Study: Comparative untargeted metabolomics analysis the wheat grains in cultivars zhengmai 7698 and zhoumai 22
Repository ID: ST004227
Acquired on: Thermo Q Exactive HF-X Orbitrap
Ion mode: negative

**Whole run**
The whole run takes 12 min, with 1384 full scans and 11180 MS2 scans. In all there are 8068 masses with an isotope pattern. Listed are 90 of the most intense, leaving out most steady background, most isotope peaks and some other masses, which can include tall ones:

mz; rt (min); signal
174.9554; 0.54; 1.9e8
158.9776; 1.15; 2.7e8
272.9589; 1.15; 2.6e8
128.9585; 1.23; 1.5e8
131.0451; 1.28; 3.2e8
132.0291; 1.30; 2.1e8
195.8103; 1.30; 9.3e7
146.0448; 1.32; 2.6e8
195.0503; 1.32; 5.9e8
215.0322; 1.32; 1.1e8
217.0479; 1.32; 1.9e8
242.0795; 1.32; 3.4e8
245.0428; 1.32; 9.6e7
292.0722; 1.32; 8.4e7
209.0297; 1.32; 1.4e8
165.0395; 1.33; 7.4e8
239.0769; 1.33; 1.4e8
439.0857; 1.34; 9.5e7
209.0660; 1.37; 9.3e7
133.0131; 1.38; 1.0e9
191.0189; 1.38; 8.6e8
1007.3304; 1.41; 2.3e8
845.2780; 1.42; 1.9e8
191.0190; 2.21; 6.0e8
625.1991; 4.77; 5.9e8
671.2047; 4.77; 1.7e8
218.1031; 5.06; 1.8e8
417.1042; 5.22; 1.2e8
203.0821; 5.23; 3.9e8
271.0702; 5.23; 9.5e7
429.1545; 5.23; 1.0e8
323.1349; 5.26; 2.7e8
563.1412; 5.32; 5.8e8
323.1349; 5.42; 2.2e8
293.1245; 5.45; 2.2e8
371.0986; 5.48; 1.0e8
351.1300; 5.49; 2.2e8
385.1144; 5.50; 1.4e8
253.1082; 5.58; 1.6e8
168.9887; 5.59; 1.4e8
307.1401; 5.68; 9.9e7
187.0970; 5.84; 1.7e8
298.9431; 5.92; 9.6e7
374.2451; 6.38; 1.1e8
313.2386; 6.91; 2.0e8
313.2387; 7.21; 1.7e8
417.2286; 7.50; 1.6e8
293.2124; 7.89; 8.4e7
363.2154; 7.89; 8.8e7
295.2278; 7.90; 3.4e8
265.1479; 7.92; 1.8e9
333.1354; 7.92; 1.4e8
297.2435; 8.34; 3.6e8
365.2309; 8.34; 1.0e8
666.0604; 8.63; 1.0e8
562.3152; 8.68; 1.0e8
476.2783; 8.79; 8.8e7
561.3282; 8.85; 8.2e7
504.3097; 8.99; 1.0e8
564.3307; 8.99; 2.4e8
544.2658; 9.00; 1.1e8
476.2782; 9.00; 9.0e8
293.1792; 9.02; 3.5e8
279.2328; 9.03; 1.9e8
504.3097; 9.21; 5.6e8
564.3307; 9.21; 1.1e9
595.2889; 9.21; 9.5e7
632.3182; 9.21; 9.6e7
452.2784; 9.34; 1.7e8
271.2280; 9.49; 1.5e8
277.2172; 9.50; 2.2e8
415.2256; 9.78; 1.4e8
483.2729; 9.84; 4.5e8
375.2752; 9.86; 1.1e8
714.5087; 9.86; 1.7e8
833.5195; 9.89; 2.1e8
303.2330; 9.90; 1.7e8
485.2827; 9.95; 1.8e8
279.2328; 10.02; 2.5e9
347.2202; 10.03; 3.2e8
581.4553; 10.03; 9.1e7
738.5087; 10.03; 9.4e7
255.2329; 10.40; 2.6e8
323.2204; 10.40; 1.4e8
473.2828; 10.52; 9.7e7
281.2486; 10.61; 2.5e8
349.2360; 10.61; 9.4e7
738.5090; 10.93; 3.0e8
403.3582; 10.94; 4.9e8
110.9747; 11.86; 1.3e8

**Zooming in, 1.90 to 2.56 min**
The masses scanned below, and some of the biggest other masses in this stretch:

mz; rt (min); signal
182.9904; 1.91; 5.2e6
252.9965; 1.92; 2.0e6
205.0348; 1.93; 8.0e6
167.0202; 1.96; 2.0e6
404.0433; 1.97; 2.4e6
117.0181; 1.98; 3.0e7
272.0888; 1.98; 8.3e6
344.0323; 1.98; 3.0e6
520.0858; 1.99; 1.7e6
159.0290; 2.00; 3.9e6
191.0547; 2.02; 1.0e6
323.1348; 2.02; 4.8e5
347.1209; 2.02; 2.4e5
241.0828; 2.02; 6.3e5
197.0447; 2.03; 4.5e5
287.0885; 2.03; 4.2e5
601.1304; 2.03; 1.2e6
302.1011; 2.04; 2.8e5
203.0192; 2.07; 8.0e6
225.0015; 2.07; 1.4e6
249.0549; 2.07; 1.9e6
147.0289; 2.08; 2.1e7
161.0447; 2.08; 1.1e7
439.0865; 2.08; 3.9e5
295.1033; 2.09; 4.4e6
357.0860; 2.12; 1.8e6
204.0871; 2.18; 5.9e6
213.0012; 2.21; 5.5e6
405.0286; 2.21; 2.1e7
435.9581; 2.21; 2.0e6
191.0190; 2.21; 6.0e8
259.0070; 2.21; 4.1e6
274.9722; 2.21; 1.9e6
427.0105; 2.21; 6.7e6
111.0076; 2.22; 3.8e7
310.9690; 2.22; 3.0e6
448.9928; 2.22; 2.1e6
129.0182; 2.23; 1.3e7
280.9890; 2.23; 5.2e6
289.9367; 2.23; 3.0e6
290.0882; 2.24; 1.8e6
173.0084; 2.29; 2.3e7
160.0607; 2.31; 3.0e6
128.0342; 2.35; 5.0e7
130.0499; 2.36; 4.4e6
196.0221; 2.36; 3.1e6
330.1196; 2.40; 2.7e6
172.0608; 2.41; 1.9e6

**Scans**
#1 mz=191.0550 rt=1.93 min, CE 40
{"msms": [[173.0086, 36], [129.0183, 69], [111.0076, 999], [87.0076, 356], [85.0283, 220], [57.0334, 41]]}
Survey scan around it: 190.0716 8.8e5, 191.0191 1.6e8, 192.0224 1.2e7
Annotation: Composition C7H11O6-; not identified further. (p = 0.91).
Peaks:
- m/z 129.0183 C5H5O4- loss of C2H6O2
- m/z 111.0076 C5H3O3-
- m/z 87.0076 C3H3O3-
- m/z 85.0283 C4H5O2-
- m/z 57.0334 C3H5O-

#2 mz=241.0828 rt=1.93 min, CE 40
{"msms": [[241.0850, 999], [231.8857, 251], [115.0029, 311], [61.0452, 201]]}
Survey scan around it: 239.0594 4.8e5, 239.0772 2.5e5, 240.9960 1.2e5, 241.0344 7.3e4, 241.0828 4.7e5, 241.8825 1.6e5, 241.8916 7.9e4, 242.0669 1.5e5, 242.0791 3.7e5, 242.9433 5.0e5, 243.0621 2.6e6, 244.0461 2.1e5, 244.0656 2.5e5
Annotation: Reads as inorganic or metal-containing ion. This scan alone may not settle the call. (p = 0.78)

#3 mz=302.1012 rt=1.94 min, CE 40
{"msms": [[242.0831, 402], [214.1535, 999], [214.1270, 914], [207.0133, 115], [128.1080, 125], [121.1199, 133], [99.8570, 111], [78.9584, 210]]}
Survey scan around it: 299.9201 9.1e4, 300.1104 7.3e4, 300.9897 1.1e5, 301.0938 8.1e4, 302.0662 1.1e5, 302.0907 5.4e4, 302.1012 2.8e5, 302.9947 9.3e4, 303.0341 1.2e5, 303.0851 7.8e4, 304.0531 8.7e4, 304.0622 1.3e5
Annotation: Ion formula probably C9H21NO8P-. This scan alone may not settle the call. Some main peaks are unassigned, so the spectrum may be mixed.

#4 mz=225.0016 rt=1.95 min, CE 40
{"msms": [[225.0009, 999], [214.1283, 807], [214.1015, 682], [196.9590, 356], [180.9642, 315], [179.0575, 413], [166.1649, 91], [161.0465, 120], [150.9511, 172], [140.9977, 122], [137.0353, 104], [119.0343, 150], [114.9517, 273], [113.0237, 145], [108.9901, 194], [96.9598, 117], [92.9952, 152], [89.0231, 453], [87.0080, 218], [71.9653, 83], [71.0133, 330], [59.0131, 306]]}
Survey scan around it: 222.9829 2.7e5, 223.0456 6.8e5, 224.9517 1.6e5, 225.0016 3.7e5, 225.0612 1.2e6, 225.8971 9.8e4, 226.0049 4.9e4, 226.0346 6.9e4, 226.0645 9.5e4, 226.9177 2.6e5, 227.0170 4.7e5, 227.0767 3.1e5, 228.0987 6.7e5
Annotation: Composition C7H6NaO7-; not identified further. This ion alone may not settle the call. Some main peaks are unassigned, so the spectrum may be mixed. The spectrum may be mixed.

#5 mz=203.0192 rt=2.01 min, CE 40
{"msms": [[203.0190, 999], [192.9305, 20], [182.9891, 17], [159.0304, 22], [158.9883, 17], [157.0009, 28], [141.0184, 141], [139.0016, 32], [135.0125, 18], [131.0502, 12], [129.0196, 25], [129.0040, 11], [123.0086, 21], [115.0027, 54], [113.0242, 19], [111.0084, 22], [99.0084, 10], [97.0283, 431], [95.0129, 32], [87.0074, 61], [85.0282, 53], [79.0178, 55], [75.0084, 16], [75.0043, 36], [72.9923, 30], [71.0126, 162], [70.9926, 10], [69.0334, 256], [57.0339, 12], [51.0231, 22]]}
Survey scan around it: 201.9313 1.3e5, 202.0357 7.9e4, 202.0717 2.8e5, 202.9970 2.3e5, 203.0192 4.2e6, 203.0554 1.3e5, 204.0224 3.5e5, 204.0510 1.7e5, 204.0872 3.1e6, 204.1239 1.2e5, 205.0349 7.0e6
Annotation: Tentatively Daucic acid, O=C(O)C1=CC(O)C(O)C(C(=O)O)O1 (C7H8O7, [M-H]-). (p = 0.62).
Peaks:
- m/z 203.0190 C7H7O7- (precursor)
- m/z 141.0184 C6H5O4- loss of CH2O3
- m/z 115.0027 C4H3O4- loss of C3H4O3
- m/z 113.0242 C5H5O3- loss of C2H2O4
- m/z 111.0084 C5H3O3- loss of C2H4O4
- m/z 97.0283 C5H5O2-
- m/z 95.0129 C5H3O2-
- m/z 87.0074 C3H3O3-
- m/z 85.0282 C4H5O2-
- m/z 79.0178 C5H3O-
- m/z 72.9923 C2HO3-
- m/z 71.0126 C3H3O2-
- m/z 69.0334 C4H5O-
- m/z 51.0231 C4H3-
Structure candidates for C7H8O7 [M-H]-, most likely first:
- 62% Daucic acid, O=C(O)C1=CC(O)C(O)C(C(=O)O)O1
- 4% O=C(O)CC(O)C1OC(=O)C(O)=C1O
- 34% other

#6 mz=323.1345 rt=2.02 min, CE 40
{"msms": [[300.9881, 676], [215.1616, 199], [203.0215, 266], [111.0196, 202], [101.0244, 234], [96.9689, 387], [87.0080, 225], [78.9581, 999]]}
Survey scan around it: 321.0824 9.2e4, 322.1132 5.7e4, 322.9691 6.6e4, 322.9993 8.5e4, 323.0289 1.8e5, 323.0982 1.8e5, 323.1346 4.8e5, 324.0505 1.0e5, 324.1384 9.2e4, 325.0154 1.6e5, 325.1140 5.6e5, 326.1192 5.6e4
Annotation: Unassigned. The spectrum may be mixed.

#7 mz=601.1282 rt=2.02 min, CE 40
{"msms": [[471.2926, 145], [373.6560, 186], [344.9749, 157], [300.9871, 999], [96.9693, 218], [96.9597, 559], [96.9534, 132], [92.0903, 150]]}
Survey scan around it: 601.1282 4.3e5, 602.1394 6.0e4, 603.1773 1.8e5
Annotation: Reads as inorganic or metal-containing ion. This scan alone may not settle the call. (p = 0.78)

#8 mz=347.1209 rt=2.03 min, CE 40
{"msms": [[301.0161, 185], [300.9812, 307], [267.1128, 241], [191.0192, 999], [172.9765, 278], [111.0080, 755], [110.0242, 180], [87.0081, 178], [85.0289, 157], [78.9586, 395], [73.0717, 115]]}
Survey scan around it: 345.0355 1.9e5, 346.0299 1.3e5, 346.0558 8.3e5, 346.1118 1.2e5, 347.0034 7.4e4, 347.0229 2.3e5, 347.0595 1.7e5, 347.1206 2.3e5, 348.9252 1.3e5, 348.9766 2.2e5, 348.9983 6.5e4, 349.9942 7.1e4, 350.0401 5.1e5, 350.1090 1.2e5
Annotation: Unassigned. The spectrum may be mixed.

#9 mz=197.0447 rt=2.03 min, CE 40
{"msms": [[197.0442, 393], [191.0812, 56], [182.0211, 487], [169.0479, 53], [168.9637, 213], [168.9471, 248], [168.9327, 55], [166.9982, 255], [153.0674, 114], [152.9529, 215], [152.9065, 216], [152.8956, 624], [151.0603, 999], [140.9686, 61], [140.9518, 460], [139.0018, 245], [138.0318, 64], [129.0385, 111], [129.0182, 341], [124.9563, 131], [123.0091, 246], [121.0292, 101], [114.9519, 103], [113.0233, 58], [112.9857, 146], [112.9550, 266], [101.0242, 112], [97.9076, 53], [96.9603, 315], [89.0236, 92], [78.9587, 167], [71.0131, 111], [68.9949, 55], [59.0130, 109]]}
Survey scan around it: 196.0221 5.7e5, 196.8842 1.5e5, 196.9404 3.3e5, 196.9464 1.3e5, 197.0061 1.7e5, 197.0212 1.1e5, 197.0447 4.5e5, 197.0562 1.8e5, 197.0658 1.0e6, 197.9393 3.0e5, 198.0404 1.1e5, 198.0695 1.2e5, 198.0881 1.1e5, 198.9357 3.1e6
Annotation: Not annotated. The spectrum may be mixed.

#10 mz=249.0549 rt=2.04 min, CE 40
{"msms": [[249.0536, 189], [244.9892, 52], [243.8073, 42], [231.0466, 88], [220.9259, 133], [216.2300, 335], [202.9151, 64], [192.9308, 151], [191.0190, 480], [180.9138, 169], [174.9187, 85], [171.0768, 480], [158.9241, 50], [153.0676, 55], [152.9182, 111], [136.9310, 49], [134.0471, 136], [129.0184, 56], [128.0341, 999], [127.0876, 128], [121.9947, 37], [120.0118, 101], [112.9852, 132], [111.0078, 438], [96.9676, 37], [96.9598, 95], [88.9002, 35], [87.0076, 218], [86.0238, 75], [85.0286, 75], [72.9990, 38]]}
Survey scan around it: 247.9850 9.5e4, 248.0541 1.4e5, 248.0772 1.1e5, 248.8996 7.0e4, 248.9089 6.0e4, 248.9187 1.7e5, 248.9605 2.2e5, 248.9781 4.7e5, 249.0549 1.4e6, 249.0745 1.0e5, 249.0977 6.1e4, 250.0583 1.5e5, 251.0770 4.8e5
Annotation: Ion C8H13N2O5S-, likely [M-H]- of C8H14N2O5S; structure open. (p = 0.98). Likely class: Carboxylic acids and derivatives.
Peaks:
- m/z 249.0536 C8H13N2O5S- (precursor)
- m/z 171.0768 C7H11N2O3- loss of CH2O2S
- m/z 134.0471 C7H6N2O-•
- m/z 129.0184 C5H5O4-
- m/z 128.0341 C5H6NO3-
- m/z 127.0876 C6H11N2O-
- m/z 120.0118 C3H6NO2S-
- m/z 111.0078 C5H3O3-
- m/z 96.9598 HO4S-
- m/z 87.0076 C3H3O3-
- m/z 86.0238 C3H4NO2-
- m/z 85.0286 C4H5O2-
Structure candidates for C8H14N2O5S [M-H]-, most likely first:
- 24% gamma-Glutamylcysteine, NC(CCC(=O)NC(CS)C(=O)O)C(=O)O
- 76% other

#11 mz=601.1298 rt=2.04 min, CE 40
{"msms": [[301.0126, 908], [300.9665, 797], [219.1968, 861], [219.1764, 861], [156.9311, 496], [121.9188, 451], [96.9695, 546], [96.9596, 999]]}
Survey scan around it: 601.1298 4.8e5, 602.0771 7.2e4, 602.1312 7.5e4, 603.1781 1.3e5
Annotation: Reads as inorganic or metal-containing ion. This scan alone may not settle the call. (p = 0.78)

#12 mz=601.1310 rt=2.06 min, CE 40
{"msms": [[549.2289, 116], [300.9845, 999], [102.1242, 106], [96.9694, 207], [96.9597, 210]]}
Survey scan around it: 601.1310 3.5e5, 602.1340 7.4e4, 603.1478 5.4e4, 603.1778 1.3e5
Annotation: Reads as inorganic or metal-containing ion. (p = 0.65)

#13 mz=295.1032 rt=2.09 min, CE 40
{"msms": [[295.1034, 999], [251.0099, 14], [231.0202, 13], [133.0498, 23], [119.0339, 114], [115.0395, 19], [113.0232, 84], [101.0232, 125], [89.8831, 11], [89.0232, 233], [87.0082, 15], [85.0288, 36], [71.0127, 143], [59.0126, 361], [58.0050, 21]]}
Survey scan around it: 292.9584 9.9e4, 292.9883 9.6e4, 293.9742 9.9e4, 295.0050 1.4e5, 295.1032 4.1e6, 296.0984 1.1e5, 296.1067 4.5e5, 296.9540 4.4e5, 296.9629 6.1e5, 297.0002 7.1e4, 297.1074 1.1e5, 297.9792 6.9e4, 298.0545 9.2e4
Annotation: Unassigned.

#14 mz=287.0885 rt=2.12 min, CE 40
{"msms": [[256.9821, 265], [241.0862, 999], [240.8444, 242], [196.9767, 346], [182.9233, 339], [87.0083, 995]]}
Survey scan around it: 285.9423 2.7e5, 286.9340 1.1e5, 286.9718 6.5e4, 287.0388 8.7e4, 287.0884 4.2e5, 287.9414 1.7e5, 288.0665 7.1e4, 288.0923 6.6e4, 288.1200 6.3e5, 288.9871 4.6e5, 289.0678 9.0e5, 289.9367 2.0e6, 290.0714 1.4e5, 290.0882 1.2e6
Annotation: Ion formula probably C11H15N2O7-.

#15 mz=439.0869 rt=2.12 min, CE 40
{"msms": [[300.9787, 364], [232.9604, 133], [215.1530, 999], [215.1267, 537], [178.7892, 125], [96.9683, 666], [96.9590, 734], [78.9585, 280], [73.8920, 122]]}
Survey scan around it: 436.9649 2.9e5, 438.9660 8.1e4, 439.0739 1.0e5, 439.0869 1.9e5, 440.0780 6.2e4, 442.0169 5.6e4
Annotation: Reads as inorganic or metal-containing ion. (p = 0.65)

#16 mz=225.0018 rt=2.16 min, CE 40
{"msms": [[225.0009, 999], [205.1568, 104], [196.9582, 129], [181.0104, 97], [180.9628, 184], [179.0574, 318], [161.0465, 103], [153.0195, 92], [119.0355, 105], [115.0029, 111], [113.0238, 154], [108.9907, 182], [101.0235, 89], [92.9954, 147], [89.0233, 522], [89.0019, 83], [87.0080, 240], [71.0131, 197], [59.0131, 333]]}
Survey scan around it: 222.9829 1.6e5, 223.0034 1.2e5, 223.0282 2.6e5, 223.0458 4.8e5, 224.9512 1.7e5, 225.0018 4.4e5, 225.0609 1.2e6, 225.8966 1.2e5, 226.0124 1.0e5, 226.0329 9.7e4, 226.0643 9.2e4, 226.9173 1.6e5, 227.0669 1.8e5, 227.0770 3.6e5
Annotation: Comes out with scan 5, and together they fit one molecule, C7H8O7, as [M-H]- there and [M+Na-2H]- here. Tentatively Daucic acid, O=C(O)C1=CC(O)C(O)C(C(=O)O)O1 (C7H8O7, [M+Na-2H]-). This ion alone may not settle the call. (p = 0.58) The spectrum may be mixed.
Peaks:
- m/z 225.0009 C7H6NaO7- (precursor)
- m/z 181.0104 C6H6NaO5- loss of CO2
- m/z 115.0029 C4H3O4-
- m/z 113.0238 C5H5O3-
- m/z 108.9907 C3H2NaO3-
- m/z 101.0235 C4H5O3-
- m/z 92.9954 C3H2NaO2-
- m/z 89.0233 C3H5O3-
- m/z 87.0080 C3H3O3-
- m/z 71.0131 C3H3O2-
- m/z 59.0131 C2H3O2-

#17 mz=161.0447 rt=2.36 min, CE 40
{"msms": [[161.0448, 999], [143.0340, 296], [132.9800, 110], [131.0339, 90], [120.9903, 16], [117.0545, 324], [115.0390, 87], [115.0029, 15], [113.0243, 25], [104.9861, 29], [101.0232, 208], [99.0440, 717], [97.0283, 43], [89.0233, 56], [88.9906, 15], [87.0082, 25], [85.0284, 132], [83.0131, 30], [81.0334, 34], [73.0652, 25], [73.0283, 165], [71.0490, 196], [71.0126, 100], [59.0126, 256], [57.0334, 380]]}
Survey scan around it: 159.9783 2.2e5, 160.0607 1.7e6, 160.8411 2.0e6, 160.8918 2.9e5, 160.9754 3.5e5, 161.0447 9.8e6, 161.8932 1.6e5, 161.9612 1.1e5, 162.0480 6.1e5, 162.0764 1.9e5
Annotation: Composition C6H9O5-; not identified further. (p = 1.00). Likely class: Fatty Acyls.
Peaks:
- m/z 161.0448 C6H9O5- (precursor)
- m/z 143.0340 C6H7O4- loss of H2O
- m/z 131.0339 C5H7O4- loss of CH2O
- m/z 117.0545 C5H9O3- loss of CO2
- m/z 115.0390 C5H7O3- loss of CH2O2
- m/z 101.0232 C4H5O3- loss of C2H4O2
- m/z 99.0440 C5H7O2- loss of CH2O3
- m/z 97.0283 C5H5O2- loss of CH2O2 + H2O
- m/z 89.0233 C3H5O3- loss of C3H4O2
- m/z 85.0284 C4H5O2- loss of C2H4O3
- m/z 83.0131 C4H3O2- loss of C2H6O3
- m/z 81.0334 C5H5O- loss of CH4O4
- m/z 73.0283 C3H5O2- loss of C3H4O3
- m/z 71.0490 C4H7O- loss of C2H2O4
- m/z 71.0126 C3H3O2- loss of C3H6O3
- m/z 59.0126 C2H3O2-
- m/z 57.0334 C3H5O-

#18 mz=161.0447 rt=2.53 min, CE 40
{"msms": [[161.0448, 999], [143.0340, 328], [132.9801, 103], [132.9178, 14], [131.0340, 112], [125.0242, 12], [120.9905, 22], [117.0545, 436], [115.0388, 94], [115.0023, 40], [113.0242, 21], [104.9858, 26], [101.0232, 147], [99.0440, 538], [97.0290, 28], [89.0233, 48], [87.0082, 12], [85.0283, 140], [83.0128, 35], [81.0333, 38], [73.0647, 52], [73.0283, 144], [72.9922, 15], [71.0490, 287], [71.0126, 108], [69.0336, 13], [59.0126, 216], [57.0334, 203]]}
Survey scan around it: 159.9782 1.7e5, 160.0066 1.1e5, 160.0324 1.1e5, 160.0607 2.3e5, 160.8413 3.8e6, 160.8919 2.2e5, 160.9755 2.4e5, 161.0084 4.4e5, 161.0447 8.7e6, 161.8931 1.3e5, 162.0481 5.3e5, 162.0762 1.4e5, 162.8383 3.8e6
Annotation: Composition C6H9O5-; not identified further. (p = 1.00).
Peaks:
- m/z 161.0448 C6H9O5- (precursor)
- m/z 143.0340 C6H7O4- loss of H2O
- m/z 131.0340 C5H7O4- loss of CH2O
- m/z 117.0545 C5H9O3- loss of CO2
- m/z 115.0388 C5H7O3- loss of CH2O2
- m/z 115.0023 C4H3O4- loss of C2H6O
- m/z 101.0232 C4H5O3- loss of C2H4O2
- m/z 99.0440 C5H7O2- loss of CH2O3
- m/z 97.0290 C5H5O2- loss of CH2O2 + H2O
- m/z 89.0233 C3H5O3- loss of C3H4O2
- m/z 85.0283 C4H5O2- loss of C2H4O3
- m/z 83.0128 C4H3O2- loss of C2H6O3
- m/z 81.0333 C5H5O- loss of CH4O4
- m/z 73.0647 C4H9O- loss of C2O4
- m/z 73.0283 C3H5O2- loss of C3H4O3
- m/z 71.0490 C4H7O- loss of C2H2O4
- m/z 71.0126 C3H3O2- loss of C3H6O3
- m/z 59.0126 C2H3O2-
- m/z 57.0334 C3H5O-

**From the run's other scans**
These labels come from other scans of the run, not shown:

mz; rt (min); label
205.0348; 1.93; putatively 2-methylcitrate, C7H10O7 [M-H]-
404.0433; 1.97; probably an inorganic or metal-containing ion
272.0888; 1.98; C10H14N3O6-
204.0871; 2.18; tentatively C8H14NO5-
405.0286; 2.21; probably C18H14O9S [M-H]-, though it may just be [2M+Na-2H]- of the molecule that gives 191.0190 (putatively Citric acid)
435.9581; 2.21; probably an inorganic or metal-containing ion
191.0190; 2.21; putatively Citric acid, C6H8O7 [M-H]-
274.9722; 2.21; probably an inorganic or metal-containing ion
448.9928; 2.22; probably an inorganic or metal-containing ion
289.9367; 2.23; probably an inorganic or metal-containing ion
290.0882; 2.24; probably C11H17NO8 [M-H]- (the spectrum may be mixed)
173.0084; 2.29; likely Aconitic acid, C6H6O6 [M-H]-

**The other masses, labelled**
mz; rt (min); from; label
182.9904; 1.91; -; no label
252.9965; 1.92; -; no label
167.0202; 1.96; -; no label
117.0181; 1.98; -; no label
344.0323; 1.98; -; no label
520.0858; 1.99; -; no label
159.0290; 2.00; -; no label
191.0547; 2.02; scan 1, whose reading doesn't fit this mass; no label
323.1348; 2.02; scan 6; no label
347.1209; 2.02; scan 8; no label
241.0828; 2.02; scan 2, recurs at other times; probably an inorganic or metal-containing ion (perhaps background, or a peak's tail)
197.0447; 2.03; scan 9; no label
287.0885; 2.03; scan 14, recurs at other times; tentatively C11H15N2O7- (perhaps background, or a peak's tail)
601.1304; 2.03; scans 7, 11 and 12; probably an inorganic or metal-containing ion
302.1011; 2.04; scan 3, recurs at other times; tentatively C9H21NO8P- (the spectrum may be mixed) (perhaps background, or a peak's tail)
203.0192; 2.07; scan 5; tentatively Daucic acid, C7H8O7 [M-H]-
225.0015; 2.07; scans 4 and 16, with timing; probably [M+Na-2H]- of the molecule that gives 203.0192 (tentatively Daucic acid)
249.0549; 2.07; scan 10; probably C8H14N2O5S [M-H]-
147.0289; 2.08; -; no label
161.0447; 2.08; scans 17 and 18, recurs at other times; C6H9O5- (perhaps background, or a peak's tail)
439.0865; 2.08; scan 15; probably an inorganic or metal-containing ion
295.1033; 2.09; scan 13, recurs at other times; no label (perhaps background, or a peak's tail)
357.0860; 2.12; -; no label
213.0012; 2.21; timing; probably [M+Na-2H]- of the molecule that gives 191.0190 (putatively Citric acid)
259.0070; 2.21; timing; probably [M-H+HCOONa]- of the molecule that gives 191.0190 (putatively Citric acid)
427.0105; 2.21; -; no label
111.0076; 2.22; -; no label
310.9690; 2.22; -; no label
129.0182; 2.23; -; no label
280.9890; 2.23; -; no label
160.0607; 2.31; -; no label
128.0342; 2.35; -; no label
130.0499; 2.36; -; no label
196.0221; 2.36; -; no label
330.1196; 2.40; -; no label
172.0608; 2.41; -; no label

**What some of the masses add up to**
- At 2.07 min, 2 masses probably come from one molecule, tentatively Daucic acid (C7H8O7): 203.0192 [M-H]- and 225.0015 [M+Na-2H]-.
- At 2.21 min, 3 masses probably come from one molecule, putatively Citric acid (C6H8O7): 191.0190 [M-H]-, 213.0012 [M+Na-2H]- and 259.0070 [M-H+HCOONa]-.